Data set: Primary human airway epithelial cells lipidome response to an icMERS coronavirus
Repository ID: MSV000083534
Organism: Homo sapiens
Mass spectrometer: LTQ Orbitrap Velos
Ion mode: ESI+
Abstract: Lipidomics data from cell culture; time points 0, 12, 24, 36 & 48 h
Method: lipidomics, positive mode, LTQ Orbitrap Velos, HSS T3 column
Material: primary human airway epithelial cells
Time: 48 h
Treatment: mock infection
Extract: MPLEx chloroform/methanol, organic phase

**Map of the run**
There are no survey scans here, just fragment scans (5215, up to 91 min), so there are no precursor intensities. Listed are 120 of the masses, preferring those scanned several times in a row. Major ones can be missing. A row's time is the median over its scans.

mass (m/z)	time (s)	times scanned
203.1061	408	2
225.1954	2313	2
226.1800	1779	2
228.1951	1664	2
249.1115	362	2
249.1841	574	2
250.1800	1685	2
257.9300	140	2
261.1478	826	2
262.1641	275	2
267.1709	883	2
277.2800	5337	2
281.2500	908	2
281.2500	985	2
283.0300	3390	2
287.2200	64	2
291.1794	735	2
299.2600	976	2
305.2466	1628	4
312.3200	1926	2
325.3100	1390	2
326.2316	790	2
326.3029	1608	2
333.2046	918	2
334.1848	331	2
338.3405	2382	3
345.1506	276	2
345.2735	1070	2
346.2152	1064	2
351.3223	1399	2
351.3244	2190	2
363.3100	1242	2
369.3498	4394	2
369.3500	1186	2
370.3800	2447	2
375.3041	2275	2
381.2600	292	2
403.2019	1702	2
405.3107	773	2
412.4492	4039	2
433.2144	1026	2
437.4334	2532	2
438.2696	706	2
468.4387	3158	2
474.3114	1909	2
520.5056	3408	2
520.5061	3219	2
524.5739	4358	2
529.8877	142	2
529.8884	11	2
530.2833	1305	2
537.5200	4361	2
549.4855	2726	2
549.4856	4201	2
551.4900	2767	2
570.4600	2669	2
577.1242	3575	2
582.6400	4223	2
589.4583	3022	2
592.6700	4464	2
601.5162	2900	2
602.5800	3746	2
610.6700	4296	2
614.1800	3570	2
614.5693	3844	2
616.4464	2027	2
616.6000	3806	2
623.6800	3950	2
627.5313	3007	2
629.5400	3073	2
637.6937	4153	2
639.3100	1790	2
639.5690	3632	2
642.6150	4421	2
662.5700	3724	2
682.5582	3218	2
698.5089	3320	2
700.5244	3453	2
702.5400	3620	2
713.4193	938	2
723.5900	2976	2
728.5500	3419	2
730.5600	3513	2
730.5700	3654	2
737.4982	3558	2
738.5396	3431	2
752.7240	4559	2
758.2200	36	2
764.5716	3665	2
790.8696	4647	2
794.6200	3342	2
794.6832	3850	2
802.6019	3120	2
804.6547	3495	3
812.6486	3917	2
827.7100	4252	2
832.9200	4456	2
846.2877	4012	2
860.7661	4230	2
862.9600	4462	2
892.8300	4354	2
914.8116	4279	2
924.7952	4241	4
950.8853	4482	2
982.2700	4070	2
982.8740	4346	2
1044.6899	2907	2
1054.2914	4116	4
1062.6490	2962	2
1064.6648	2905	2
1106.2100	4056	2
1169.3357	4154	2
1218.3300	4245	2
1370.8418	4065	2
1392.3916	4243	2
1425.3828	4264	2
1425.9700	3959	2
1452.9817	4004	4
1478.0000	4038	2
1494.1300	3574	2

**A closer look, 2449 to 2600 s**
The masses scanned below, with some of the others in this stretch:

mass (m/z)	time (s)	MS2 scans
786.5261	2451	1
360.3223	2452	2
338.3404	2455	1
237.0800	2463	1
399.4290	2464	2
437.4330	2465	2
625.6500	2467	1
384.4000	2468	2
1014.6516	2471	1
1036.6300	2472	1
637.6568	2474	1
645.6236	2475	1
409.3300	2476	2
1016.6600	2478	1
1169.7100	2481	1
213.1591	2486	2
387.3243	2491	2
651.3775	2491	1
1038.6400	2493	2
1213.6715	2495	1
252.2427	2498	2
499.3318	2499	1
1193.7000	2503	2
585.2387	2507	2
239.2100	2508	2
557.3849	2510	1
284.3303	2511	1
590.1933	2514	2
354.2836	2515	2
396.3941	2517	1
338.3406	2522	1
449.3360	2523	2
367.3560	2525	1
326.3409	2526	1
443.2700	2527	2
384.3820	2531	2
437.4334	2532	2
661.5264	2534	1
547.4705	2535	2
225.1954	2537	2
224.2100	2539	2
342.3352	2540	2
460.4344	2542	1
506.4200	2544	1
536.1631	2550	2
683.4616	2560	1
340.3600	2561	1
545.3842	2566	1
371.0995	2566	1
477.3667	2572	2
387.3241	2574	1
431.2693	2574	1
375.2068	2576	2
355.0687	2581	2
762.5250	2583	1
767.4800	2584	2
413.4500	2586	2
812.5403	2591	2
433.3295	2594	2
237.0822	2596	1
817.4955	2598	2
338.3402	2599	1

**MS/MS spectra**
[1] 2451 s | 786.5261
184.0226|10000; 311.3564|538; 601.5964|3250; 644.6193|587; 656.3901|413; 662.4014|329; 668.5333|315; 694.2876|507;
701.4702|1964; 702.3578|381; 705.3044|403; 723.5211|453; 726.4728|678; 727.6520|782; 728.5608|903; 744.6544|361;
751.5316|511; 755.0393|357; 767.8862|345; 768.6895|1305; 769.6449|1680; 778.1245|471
Best ion formula, uncertain: C42H77NO10P+. A better scan would help confirm this.

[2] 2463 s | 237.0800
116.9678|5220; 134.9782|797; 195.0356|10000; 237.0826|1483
Likely inorganic or metal-containing ion. Estimated probability 0.93.

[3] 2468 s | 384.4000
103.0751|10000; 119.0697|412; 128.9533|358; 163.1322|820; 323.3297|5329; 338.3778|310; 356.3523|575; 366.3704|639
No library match. No formula scored well. Fragments with one fitting formula: 163.1322 C8H19O3+, 103.0751 C5H11O2+.

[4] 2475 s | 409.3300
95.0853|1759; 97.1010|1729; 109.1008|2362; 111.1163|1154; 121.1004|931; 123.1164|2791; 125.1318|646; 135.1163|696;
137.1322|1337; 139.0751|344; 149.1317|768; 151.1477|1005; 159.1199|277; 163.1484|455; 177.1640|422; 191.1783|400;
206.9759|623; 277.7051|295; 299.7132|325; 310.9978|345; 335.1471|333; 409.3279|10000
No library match. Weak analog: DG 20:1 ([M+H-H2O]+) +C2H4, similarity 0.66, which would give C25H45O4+. Formula candidates: C25H45O4+ 0.87. Under C25H45O4+: fragment formulas: 191.1783 C14H23+, 177.1640 C13H21+, 163.1484 C12H19+, 151.1477 C11H19+, 149.1317 C11H17+, 139.0751 C8H11O2+, 137.1322 C10H17+, 135.1163 C10H15+, 125.1318 C9H17+, 123.1164 C9H15+, 121.1004 C9H13+, 111.1163 C8H15+, 109.1008 C8H13+, 97.1010 C7H13+, 95.0853 C7H11+.

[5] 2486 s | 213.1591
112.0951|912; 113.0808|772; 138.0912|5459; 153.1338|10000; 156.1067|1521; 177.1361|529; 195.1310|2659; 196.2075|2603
Best ion formula, uncertain: C11H21N2O2+. Much of the strong signal is not assigned to this ion.

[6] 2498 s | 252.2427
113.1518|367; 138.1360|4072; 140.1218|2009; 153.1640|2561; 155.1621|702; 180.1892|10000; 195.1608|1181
Composition C15H30N3+; not identified further. A better scan would help confirm this. Much of the strong signal is not assigned to this ion.

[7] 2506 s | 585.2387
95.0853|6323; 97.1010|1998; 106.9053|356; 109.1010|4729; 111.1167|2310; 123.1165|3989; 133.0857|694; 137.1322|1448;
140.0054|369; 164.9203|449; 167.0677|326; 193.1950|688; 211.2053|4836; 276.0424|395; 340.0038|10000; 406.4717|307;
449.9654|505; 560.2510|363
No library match. No formula scored well. Fragments with one fitting formula: 137.1322 C10H17+, 133.0857 C6H13O3+, 123.1165 C9H15+, 111.1167 C8H15+, 109.1010 C8H13+, 97.1010 C7H13+, 95.0853 C7H11+.

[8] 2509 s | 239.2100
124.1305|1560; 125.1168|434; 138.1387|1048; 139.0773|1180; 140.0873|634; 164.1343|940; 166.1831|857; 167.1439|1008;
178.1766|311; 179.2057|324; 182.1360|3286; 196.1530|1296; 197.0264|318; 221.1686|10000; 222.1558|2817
Composition C14H27N2O+; not identified further. A better scan would help confirm this. Much of the strong signal is not assigned to this ion.

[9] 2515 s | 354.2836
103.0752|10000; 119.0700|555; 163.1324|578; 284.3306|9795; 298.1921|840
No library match. No formula scored well. Fragments with one fitting formula: 163.1324 C8H19O3+, 119.0700 C5H11O3+, 103.0752 C5H11O2+.

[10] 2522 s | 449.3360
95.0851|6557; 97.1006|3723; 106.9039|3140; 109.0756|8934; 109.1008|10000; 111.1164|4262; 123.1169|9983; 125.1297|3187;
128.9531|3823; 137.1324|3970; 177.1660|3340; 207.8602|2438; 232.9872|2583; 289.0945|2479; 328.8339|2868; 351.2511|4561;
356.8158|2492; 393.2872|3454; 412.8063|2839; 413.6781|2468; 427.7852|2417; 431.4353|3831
Best ion formula, uncertain: C26H45N2O4+. Estimated probability 0.74.
Peak assignments:
351.2511 C21H35O4+ (loss of C5H10N2)
137.1324 C10H17+
123.1169 C9H15+
111.1164 C8H15+
109.1008 C8H13+
109.0756 C6H9N2+
97.1006 C7H13+
95.0851 C7H11+

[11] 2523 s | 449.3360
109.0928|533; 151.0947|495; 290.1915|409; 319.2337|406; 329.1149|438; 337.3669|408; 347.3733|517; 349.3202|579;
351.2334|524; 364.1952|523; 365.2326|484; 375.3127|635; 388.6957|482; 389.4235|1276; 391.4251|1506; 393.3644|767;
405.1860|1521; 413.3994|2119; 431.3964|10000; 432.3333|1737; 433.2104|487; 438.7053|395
Best ion formula, uncertain: C26H45N2O4+. A better scan would help confirm this. Much of the strong signal is not assigned to this ion.

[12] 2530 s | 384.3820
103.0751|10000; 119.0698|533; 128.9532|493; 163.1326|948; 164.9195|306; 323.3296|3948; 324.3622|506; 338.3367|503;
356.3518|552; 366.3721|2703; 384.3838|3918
Best ion formula, uncertain: C24H50NO2+. Estimated probability 0.74.
Peak assignments:
384.3838 C24H50NO2+ (precursor)
366.3721 C24H48NO+ (loss of H2O)
356.3518 C22H46NO2+ (loss of C2H4)
324.3622 C22H46N+ (loss of C2H4O2)
323.3296 C22H43O+ (loss of C2H7NO)
103.0751 C5H11O2+
Candidates for C24H49NO2 [M+H]+, with the chance of each:
0.15 NAE 22:0, CCCCCCCCCCCCCCCCCCCCCC(=O)NCCO
0.85 none of these

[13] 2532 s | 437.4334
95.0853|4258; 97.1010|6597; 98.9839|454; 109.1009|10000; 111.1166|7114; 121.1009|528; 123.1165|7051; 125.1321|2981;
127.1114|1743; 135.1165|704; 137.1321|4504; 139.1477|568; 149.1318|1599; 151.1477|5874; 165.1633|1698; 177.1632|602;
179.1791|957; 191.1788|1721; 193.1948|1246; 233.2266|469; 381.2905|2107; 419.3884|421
Ion C29H57O2+, likely [M+H]+ of C29H56O2; structure open. Estimated probability 0.86.
Peak assignments:
233.2266 C17H29+
193.1948 C14H25+
191.1788 C14H23+
179.1791 C13H23+
177.1632 C13H21+
165.1633 C12H21+
151.1477 C11H19+
149.1318 C11H17+
139.1477 C10H19+
137.1321 C10H17+
135.1165 C10H15+
127.1114 C8H15O+
125.1321 C9H17+
123.1165 C9H15+
121.1009 C9H13+
111.1166 C8H15+
109.1009 C8H13+
97.1010 C7H13+
95.0853 C7H11+

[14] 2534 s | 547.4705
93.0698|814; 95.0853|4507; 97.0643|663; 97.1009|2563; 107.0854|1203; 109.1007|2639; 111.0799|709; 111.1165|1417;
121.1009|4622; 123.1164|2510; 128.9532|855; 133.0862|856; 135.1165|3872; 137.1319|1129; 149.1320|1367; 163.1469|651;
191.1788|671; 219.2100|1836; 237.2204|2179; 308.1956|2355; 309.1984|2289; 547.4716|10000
Ion C35H63O4+, likely [M+H-H2O]+ of C35H64O5; structure open. Estimated probability 0.88. Likely class: Glycerolipids.
Peak assignments:
547.4716 C35H63O4+ (precursor)
237.2204 C16H29O+
219.2100 C16H27+
191.1788 C14H23+
163.1469 C12H19+
149.1320 C11H17+
137.1319 C10H17+
135.1165 C10H15+
123.1164 C9H15+
121.1009 C9H13+
111.1165 C8H15+
111.0799 C7H11O+
109.1007 C8H13+
107.0854 C8H11+
97.1009 C7H13+
97.0643 C6H9O+
95.0853 C7H11+
93.0698 C7H9+

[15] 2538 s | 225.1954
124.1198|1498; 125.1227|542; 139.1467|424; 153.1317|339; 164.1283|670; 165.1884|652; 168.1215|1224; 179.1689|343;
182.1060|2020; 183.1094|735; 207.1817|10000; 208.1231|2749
Composition C13H25N2O+; not identified further. A better scan would help confirm this.

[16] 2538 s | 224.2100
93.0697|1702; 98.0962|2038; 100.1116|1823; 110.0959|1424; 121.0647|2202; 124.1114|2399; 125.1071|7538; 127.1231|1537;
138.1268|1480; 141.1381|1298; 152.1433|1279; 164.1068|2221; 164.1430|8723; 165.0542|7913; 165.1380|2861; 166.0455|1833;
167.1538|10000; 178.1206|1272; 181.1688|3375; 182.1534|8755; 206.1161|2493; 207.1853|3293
Best ion formula, uncertain: C13H26N3+. This spectrum alone may not be enough to confirm it. Estimated probability 0.78.
Peak assignments:
207.1853 C13H23N2+ (loss of NH3)
181.1688 C11H21N2+ (loss of C2H5N)
167.1538 C10H19N2+ (loss of C3H7N)
165.1380 C10H17N2+ (loss of C3H9N)
164.1430 C11H18N+ (loss of C2H8N2)
152.1433 C10H18N+ (loss of C3H8N2)
141.1381 C8H17N2+ (loss of C5H9N)
138.1268 C9H16N+ (loss of C4H10N2)
127.1231 C7H15N2+ (loss of C6H11N)
125.1071 C7H13N2+ (loss of C6H13N)
124.1114 C8H14N+
110.0959 C7H12N+
100.1116 C6H14N+
98.0962 C6H12N+
93.0697 C7H9+

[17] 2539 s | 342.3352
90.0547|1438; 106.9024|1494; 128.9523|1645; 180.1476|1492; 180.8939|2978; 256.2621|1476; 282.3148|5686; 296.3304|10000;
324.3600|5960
Ion C21H44NO2+, likely [M+H]+ of C21H43NO2; structure open. Estimated probability 0.95. Likely class: Carboxylic acids and derivatives.
Peak assignments:
296.3304 C20H42N+ (loss of CH2O2)
282.3148 C19H40N+ (loss of C2H4O2)
256.2621 C16H34NO+ (loss of C5H10O)
90.0547 C3H8NO2+
Candidates for C21H43NO2 [M+H]+, with the chance of each:
0.22 CCCCCCCCCCCCCCCNC(CC(C)C)C(=O)O
0.17 CCCCCCCCCCCCCCCNC(C(=O)O)C(C)CC
0.61 none of these

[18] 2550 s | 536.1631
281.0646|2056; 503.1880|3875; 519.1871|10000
Likely siloxane background ion. A better scan would help confirm this. Estimated probability 0.93.

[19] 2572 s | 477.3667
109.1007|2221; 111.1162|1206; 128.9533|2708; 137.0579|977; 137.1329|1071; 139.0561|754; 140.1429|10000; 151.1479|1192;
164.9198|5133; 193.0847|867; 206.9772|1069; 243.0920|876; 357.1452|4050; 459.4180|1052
Best ion formula, uncertain: C28H49N2O4+. A better scan would help confirm this. Estimated probability 0.79.
Peak assignments:
193.0847 C11H13O3+
151.1479 C11H19+
140.1429 C9H18N+
137.1329 C10H17+
111.1162 C8H15+
109.1007 C8H13+
Candidates for C28H48N2O4 [M+H]+, with the chance of each:
0.10 CCN(CC(O)COc1ccc(OCC(O)CN(CC)C2CCCCC2)cc1)C1CCCCC1
0.90 none of these

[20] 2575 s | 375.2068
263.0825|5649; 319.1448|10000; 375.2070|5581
Best ion formula, uncertain: C22H32O3P+. Estimated probability 0.64. Likely class: Benzene and substituted derivatives.
Peak assignments:
375.2070 C22H32O3P+ (precursor)
319.1448 C18H24O3P+ (loss of C4H8)
263.0825 C14H16O3P+
Candidates for C22H31O3P [M+H]+, with the chance of each:
0.07 bis(2-tert-butyl-4-methylphenyl) hydrogen phosphite, Cc1ccc(OP(O)Oc2ccc(C)cc2C(C)(C)C)c(C(C)(C)C)c1
0.05 bis(4-tert-butyl-2-methylphenyl) hydrogen phosphite, Cc1cc(C(C)(C)C)ccc1OP(O)Oc1ccc(C(C)(C)C)cc1C
0.88 none of these

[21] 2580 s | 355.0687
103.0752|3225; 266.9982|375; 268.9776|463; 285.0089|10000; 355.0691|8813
Likely siloxane background ion. Estimated probability 0.95.

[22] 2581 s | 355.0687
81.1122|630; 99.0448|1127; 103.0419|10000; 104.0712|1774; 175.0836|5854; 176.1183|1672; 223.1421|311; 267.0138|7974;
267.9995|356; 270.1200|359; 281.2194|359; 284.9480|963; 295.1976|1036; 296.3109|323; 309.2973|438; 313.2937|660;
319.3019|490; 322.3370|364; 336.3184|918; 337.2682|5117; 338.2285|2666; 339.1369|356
Likely siloxane background ion. A better scan would help confirm this. Estimated probability 0.93.

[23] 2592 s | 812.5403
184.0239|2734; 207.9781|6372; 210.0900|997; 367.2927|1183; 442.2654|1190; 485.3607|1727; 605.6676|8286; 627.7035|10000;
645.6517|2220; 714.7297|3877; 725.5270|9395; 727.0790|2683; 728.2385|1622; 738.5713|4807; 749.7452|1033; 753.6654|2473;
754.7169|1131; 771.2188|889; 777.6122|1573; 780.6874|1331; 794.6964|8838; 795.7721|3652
Best ion formula, uncertain: C44H79NO10P+. Much of the strong signal is not assigned to this ion.

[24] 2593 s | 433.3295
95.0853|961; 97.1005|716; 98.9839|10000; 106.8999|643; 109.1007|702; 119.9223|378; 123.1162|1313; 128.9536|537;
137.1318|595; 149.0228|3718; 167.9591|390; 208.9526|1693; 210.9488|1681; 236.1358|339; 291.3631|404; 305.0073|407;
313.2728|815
Best ion formula, uncertain: C27H45O4+.

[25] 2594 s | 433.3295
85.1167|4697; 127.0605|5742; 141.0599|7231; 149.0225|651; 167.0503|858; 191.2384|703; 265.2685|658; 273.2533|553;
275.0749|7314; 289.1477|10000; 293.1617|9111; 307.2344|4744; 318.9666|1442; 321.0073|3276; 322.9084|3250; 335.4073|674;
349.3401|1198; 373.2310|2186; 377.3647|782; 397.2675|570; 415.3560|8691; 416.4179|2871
Best ion formula, uncertain: C27H45O4+. Much of the strong signal is not assigned to this ion.

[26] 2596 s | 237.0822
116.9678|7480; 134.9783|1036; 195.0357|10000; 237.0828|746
Likely inorganic or metal-containing ion. Estimated probability 0.93.

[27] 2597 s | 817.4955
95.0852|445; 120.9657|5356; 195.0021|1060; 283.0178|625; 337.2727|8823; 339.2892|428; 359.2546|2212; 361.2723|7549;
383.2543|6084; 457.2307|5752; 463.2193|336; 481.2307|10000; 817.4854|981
Best ion formula, uncertain: C44H75NaO10P+.
Peak assignments:
481.2307 C23H39NaO7P+
457.2307 C21H39NaO7P+
361.2723 C23H37O3+
359.2546 C21H36NaO3+
339.2892 C21H39O3+
337.2727 C21H37O3+
283.0178 C6H13NaO9P+
195.0021 C3H9NaO6P+
95.0852 C7H11+

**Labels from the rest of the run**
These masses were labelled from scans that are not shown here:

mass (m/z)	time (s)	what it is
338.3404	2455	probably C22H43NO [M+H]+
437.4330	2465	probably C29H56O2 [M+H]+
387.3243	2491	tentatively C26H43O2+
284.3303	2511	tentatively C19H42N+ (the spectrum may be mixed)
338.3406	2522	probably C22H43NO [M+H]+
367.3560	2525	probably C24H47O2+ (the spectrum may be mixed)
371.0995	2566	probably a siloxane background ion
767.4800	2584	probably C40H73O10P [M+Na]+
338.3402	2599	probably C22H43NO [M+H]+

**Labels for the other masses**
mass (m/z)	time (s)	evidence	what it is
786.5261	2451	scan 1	tentatively C42H77NO10P+
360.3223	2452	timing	probably [M+Na]+ of the molecule that gives 338.3404 (C22H43NO)
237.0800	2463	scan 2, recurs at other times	probably an inorganic or metal-containing ion (perhaps background, or a peak's tail)
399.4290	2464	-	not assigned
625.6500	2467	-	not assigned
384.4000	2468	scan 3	not assigned
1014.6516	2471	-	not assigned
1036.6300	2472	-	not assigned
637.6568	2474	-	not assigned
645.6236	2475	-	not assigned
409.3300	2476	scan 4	not assigned
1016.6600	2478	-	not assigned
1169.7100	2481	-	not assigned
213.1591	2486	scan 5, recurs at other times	tentatively C11H21N2O2+ (the spectrum may be mixed) (perhaps background, or a peak's tail)
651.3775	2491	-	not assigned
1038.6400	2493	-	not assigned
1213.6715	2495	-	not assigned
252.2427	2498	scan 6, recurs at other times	probably C15H30N3+ (the spectrum may be mixed) (perhaps background, or a peak's tail)
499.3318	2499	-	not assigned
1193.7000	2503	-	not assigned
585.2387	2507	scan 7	not assigned
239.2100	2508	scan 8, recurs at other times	probably C14H27N2O+ (the spectrum may be mixed) (perhaps background, or a peak's tail)
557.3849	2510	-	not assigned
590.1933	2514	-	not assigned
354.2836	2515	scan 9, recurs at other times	not assigned (perhaps background, or a peak's tail)
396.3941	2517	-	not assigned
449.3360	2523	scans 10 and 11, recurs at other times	tentatively C26H45N2O4+ (perhaps background, or a peak's tail)
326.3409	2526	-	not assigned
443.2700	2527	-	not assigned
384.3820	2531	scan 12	tentatively C24H50NO2+
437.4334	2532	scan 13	probably C29H56O2 [M+H]+
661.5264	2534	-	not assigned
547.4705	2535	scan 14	probably C35H64O5 [M+H-H2O]+
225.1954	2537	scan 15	probably C13H25N2O+
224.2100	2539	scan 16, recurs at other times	tentatively C13H26N3+ (perhaps background, or a peak's tail)
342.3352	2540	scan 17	probably C21H43NO2 [M+H]+
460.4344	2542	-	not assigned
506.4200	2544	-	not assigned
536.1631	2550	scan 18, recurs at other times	probably a siloxane background ion (perhaps background, or a peak's tail)
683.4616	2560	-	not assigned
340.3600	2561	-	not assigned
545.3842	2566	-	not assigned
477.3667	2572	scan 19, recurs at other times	tentatively C28H49N2O4+ (perhaps background, or a peak's tail)
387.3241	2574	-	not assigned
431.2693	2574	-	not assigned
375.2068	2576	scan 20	tentatively C22H32O3P+
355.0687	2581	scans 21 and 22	probably a siloxane background ion
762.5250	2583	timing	probably [M+NH4]+ of the molecule that gives 767.4800 (C40H73O10P)
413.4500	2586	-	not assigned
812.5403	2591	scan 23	tentatively C44H79NO10P+ (the spectrum may be mixed)
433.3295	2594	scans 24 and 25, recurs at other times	tentatively C27H45O4+ (perhaps background, or a peak's tail)
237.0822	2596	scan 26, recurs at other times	probably an inorganic or metal-containing ion (perhaps background, or a peak's tail)
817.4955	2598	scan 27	tentatively C44H75NaO10P+

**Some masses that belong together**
- At 2455 s, 2 masses probably come from one molecule, C22H43NO: 338.3404 [M+H]+ and 360.3223 [M+Na]+.
- At 2584 s, 2 masses probably come from one molecule, C40H73O10P: 767.4800 [M+Na]+ and 762.5250 [M+NH4]+.